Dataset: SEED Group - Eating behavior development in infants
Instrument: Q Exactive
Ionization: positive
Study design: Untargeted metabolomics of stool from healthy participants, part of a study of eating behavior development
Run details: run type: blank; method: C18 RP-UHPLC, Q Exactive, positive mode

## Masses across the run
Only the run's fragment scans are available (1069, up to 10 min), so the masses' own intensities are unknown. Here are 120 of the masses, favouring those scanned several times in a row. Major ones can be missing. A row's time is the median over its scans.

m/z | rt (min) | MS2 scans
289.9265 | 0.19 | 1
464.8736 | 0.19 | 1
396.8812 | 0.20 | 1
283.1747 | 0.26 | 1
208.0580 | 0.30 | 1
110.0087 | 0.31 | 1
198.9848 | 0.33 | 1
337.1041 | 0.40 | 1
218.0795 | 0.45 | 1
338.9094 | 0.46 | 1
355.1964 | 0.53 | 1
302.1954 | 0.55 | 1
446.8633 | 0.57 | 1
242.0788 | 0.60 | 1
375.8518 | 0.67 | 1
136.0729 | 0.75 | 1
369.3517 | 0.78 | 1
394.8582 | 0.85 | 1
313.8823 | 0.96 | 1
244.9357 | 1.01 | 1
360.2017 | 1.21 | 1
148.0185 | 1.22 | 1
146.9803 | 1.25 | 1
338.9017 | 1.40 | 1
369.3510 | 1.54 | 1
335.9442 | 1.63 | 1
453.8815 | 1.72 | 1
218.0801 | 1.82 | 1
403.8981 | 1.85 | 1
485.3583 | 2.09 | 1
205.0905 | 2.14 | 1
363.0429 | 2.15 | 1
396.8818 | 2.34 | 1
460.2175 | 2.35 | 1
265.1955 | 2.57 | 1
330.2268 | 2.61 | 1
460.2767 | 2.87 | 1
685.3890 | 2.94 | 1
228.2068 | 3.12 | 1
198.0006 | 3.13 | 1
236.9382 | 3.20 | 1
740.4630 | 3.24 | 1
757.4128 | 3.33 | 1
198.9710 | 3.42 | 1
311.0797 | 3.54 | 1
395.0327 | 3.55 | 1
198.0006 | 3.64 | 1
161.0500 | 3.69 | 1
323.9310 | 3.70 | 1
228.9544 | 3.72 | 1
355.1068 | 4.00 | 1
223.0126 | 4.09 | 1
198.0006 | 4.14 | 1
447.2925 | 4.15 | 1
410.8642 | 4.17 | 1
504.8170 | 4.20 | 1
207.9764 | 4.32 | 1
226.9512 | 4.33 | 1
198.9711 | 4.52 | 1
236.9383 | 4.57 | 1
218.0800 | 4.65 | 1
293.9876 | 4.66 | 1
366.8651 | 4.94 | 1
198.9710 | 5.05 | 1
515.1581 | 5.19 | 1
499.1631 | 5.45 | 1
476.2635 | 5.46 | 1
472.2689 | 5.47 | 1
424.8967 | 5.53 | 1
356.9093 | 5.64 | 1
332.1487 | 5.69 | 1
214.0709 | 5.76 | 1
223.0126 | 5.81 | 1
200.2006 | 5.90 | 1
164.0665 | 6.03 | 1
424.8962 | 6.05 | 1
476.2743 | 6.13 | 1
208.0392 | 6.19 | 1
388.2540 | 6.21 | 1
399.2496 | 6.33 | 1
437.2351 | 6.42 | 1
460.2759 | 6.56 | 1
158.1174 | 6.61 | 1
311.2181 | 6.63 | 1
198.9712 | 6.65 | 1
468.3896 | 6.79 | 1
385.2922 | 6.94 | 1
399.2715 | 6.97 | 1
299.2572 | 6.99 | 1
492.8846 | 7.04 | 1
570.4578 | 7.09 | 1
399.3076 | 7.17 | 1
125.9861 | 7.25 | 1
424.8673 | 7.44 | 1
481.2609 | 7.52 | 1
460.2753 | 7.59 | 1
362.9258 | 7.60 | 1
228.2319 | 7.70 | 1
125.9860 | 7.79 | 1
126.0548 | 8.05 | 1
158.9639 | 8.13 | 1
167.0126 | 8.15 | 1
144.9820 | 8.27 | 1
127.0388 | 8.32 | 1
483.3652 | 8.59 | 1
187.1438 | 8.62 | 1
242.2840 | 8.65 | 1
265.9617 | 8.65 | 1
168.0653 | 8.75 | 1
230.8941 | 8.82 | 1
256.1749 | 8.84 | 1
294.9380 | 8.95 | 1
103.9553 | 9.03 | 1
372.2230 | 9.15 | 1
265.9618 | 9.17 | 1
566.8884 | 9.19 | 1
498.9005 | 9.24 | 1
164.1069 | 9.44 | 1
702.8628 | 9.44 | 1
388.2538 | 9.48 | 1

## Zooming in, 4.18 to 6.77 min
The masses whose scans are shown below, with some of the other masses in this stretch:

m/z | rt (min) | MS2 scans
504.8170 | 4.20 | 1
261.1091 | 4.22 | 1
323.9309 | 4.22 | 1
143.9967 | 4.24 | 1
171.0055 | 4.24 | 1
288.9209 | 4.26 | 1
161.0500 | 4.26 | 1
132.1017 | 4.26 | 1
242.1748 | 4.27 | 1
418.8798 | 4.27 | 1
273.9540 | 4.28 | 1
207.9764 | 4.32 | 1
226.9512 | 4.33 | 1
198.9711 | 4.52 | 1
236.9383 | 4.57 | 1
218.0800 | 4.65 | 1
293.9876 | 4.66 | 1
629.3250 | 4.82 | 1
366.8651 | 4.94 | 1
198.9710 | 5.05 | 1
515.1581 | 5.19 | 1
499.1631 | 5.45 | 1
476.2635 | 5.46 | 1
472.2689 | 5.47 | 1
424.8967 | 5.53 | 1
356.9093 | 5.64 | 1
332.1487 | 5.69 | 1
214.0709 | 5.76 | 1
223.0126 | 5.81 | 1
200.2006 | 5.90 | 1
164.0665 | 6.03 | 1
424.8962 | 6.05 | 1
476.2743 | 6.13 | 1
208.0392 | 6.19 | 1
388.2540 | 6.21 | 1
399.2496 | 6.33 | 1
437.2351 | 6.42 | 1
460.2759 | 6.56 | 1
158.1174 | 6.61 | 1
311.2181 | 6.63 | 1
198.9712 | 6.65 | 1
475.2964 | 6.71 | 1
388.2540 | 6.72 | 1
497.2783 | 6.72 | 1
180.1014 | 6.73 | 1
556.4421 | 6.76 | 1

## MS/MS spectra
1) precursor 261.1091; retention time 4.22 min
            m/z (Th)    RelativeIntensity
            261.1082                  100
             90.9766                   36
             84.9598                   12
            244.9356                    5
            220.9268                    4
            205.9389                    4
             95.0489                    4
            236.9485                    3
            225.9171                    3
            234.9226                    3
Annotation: Likely inorganic or metal-containing ion.

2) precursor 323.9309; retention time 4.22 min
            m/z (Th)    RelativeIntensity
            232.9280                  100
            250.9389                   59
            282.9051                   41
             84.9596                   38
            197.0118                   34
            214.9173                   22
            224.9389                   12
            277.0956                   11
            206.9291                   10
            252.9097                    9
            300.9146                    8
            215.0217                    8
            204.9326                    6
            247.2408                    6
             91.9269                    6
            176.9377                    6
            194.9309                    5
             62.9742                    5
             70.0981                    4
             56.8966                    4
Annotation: Likely inorganic or metal-containing ion.

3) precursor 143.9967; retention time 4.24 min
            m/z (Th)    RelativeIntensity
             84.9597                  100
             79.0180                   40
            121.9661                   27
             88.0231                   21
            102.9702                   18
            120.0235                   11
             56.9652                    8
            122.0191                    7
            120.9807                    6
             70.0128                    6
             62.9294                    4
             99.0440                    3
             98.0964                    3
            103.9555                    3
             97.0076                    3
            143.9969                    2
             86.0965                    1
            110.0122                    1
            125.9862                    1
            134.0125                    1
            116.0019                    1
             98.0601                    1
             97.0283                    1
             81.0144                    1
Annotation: Likely inorganic or metal-containing ion. This scan alone may not settle the call.

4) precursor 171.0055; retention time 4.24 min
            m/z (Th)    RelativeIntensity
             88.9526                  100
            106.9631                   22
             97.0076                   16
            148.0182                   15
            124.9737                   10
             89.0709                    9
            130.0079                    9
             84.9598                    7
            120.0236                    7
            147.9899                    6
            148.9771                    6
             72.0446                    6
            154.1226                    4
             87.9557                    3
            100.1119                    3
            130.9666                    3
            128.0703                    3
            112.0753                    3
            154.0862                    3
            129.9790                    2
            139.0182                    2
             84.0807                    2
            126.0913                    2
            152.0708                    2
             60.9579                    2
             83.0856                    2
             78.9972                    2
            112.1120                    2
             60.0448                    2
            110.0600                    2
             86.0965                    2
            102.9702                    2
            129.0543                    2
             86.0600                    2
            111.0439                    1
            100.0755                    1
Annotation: Unknown.

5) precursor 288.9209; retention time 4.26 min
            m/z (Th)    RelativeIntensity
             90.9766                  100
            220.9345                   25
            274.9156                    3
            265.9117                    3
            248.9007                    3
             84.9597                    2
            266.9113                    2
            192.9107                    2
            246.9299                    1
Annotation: Likely inorganic or metal-containing ion.

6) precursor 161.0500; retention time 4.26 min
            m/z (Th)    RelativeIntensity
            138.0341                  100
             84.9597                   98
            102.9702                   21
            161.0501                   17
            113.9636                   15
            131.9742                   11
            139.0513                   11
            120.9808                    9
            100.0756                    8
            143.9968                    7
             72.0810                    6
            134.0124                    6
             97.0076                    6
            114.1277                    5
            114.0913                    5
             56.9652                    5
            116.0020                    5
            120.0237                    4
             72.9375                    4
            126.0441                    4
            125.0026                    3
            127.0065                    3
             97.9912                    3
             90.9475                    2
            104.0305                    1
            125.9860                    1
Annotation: Fragments with one fitting formula: 100.0756 C5H10NO+.

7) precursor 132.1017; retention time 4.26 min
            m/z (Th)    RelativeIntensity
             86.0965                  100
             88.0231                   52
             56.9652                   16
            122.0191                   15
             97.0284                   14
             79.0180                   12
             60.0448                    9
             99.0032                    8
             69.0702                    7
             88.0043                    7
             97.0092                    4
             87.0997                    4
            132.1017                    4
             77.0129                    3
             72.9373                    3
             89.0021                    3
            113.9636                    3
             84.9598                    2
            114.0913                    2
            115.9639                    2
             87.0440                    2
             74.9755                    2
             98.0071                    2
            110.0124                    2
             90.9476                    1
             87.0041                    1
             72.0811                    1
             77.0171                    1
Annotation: Tentatively Leucine, CC(C)CC(N)C(=O)O or a related isomer (C6H13NO2, [M+H]+). Much of the strong signal is not assigned to this ion.

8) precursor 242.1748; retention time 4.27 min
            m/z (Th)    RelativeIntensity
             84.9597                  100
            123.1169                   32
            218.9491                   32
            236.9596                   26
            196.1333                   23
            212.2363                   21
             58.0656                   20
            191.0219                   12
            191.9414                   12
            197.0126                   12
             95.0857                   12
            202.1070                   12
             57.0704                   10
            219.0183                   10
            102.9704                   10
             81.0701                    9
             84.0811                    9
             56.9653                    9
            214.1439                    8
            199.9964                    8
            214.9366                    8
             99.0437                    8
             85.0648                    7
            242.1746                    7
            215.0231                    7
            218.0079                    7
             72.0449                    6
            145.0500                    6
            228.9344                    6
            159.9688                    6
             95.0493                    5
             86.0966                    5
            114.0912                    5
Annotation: The ion is C13H24NO3+. This ion alone may not settle the call. Much of the strong signal is not assigned to this ion.

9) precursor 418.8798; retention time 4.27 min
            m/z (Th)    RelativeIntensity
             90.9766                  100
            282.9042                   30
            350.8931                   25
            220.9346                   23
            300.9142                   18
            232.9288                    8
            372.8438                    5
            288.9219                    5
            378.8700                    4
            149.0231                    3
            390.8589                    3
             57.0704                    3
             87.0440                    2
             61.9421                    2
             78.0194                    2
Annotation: Likely inorganic or metal-containing ion.

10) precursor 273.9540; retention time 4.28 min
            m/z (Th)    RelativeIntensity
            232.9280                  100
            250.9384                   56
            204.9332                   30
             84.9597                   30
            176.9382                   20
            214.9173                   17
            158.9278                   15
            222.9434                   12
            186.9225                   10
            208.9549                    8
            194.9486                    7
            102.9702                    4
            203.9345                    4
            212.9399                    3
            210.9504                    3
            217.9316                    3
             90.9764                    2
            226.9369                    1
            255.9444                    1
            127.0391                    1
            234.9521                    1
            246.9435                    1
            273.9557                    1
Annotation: Likely inorganic or metal-containing ion.

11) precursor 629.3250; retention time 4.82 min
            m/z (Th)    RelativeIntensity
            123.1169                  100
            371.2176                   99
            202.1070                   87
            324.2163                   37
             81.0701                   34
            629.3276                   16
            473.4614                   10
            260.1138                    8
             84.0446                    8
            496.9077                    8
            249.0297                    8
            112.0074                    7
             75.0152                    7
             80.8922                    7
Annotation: Tentative formulas, best first: C28H50N2NaO12+ 0.10. Fragments with one fitting formula: 123.1169 C9H15+, 84.0446 C4H6NO+, 81.0701 C6H9+.

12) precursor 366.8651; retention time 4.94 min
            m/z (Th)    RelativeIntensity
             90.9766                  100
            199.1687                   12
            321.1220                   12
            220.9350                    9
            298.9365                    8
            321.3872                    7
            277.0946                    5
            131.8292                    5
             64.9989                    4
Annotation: Likely inorganic or metal-containing ion.

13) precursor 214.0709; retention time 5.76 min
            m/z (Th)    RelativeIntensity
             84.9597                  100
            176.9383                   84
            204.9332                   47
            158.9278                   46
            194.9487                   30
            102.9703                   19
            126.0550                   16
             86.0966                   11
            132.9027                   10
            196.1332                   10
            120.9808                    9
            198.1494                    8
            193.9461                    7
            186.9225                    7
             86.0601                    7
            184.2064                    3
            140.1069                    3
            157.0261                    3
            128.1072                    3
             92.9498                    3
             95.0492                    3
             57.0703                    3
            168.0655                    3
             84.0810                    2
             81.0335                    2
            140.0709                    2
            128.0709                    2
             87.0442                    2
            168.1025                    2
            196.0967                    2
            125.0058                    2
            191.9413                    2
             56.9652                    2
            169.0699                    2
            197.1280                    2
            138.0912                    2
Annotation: Fragments with one fitting formula: 126.0550 C6H8NO2+, 86.0601 C4H8NO+.

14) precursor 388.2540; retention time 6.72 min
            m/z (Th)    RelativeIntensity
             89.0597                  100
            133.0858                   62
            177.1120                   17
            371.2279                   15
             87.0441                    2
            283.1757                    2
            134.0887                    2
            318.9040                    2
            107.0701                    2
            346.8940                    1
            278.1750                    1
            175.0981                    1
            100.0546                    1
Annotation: Likely Octaethylene glycol, OCCOCCOCCOCCOCCOCCOCCOCCO (C16H34O9, [M+NH4]+). Class: Organooxygen compounds.
Possible structures for C16H34O9 [M+NH4]+ (probability): Octaethylene glycol, OCCOCCOCCOCCOCCOCCOCCOCCO 0.90; none of these 0.10
Fragment ions: 371.2279 C16H35O9+ (NH3 lost); 177.1120 C8H17O4+ from *CCOCCOCCOCCO; 133.0858 C6H13O3+ from *CCOCCOCCO; 89.0597 C4H9O2+ from *CCOCCO

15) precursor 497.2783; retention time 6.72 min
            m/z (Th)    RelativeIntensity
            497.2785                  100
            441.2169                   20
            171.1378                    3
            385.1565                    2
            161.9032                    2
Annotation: C28H43NaO4P+; most likely C28H43O4P as [M+Na]+. No structure assigned. Class: Organic phosphoric acids and derivatives. This ion alone may not settle the call.
Fragment ions: 497.2785 C28H43NaO4P+ precursor; 441.2169 C24H35NaO4P+ (C4H8 lost)

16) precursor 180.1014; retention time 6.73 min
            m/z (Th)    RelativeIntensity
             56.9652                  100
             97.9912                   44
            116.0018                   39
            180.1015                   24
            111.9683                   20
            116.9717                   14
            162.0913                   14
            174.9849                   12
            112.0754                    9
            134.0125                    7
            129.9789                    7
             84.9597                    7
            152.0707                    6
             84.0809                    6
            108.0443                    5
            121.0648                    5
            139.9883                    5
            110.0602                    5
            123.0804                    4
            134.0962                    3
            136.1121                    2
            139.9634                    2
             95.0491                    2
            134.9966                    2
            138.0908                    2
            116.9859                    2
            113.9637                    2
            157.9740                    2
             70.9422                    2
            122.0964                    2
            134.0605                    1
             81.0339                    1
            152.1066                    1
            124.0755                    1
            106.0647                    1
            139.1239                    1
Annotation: C10H14NO2+; most likely C10H13NO2 as [M+H]+. No structure assigned. Much of the strong signal is not assigned to this ion.

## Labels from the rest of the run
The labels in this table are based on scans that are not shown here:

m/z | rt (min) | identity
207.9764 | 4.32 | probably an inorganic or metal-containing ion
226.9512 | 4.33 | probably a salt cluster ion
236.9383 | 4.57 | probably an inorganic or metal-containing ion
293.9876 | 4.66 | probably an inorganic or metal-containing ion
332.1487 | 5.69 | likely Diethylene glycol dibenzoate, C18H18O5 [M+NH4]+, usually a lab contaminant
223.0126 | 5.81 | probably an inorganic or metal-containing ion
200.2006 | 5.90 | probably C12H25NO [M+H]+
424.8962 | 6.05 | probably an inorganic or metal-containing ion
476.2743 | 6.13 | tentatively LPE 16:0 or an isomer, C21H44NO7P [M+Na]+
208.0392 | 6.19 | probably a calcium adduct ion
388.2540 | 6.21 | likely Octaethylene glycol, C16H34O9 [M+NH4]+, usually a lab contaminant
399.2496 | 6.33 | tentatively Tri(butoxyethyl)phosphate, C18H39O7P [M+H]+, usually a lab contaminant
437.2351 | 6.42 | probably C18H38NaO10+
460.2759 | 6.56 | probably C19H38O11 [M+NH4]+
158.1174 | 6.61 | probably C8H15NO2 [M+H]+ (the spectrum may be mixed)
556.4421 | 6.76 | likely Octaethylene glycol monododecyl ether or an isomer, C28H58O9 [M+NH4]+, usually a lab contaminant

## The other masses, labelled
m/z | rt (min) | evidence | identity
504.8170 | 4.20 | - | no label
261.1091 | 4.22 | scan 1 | probably an inorganic or metal-containing ion
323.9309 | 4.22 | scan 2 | probably an inorganic or metal-containing ion
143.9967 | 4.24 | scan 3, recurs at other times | probably an inorganic or metal-containing ion (perhaps background, or a peak's tail)
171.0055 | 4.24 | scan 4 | no label
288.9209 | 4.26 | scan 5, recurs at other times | probably an inorganic or metal-containing ion (perhaps background, or a peak's tail)
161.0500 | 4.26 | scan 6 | no label
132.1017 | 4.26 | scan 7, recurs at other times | tentatively Leucine or an isomer, C6H13NO2 [M+H]+ (the spectrum may be mixed) (perhaps background, or a peak's tail)
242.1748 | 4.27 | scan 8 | probably C13H24NO3+ (the spectrum may be mixed)
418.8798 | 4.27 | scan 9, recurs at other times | probably an inorganic or metal-containing ion (perhaps background, or a peak's tail)
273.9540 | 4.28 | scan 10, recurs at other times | probably an inorganic or metal-containing ion (perhaps background, or a peak's tail)
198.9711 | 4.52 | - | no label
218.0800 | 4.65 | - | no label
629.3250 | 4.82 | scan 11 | no label
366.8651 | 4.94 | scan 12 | probably an inorganic or metal-containing ion
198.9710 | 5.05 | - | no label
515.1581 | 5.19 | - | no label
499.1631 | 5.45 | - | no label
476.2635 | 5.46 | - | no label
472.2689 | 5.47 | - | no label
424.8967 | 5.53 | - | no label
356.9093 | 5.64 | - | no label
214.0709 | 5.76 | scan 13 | no label
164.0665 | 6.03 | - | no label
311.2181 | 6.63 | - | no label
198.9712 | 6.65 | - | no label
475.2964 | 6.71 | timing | probably [M+H]+ of the molecule that gives 497.2783 (C28H43O4P)
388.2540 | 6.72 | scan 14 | likely Octaethylene glycol, C16H34O9 [M+NH4]+, usually a lab contaminant
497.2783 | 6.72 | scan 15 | probably C28H43O4P [M+Na]+
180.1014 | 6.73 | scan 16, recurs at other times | probably C10H13NO2 [M+H]+ (the spectrum may be mixed) (perhaps background, or a peak's tail)

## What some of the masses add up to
- At 6.72 min, 2 masses probably come from one molecule, C28H43O4P: 497.2783 [M+Na]+ and 475.2964 [M+H]+.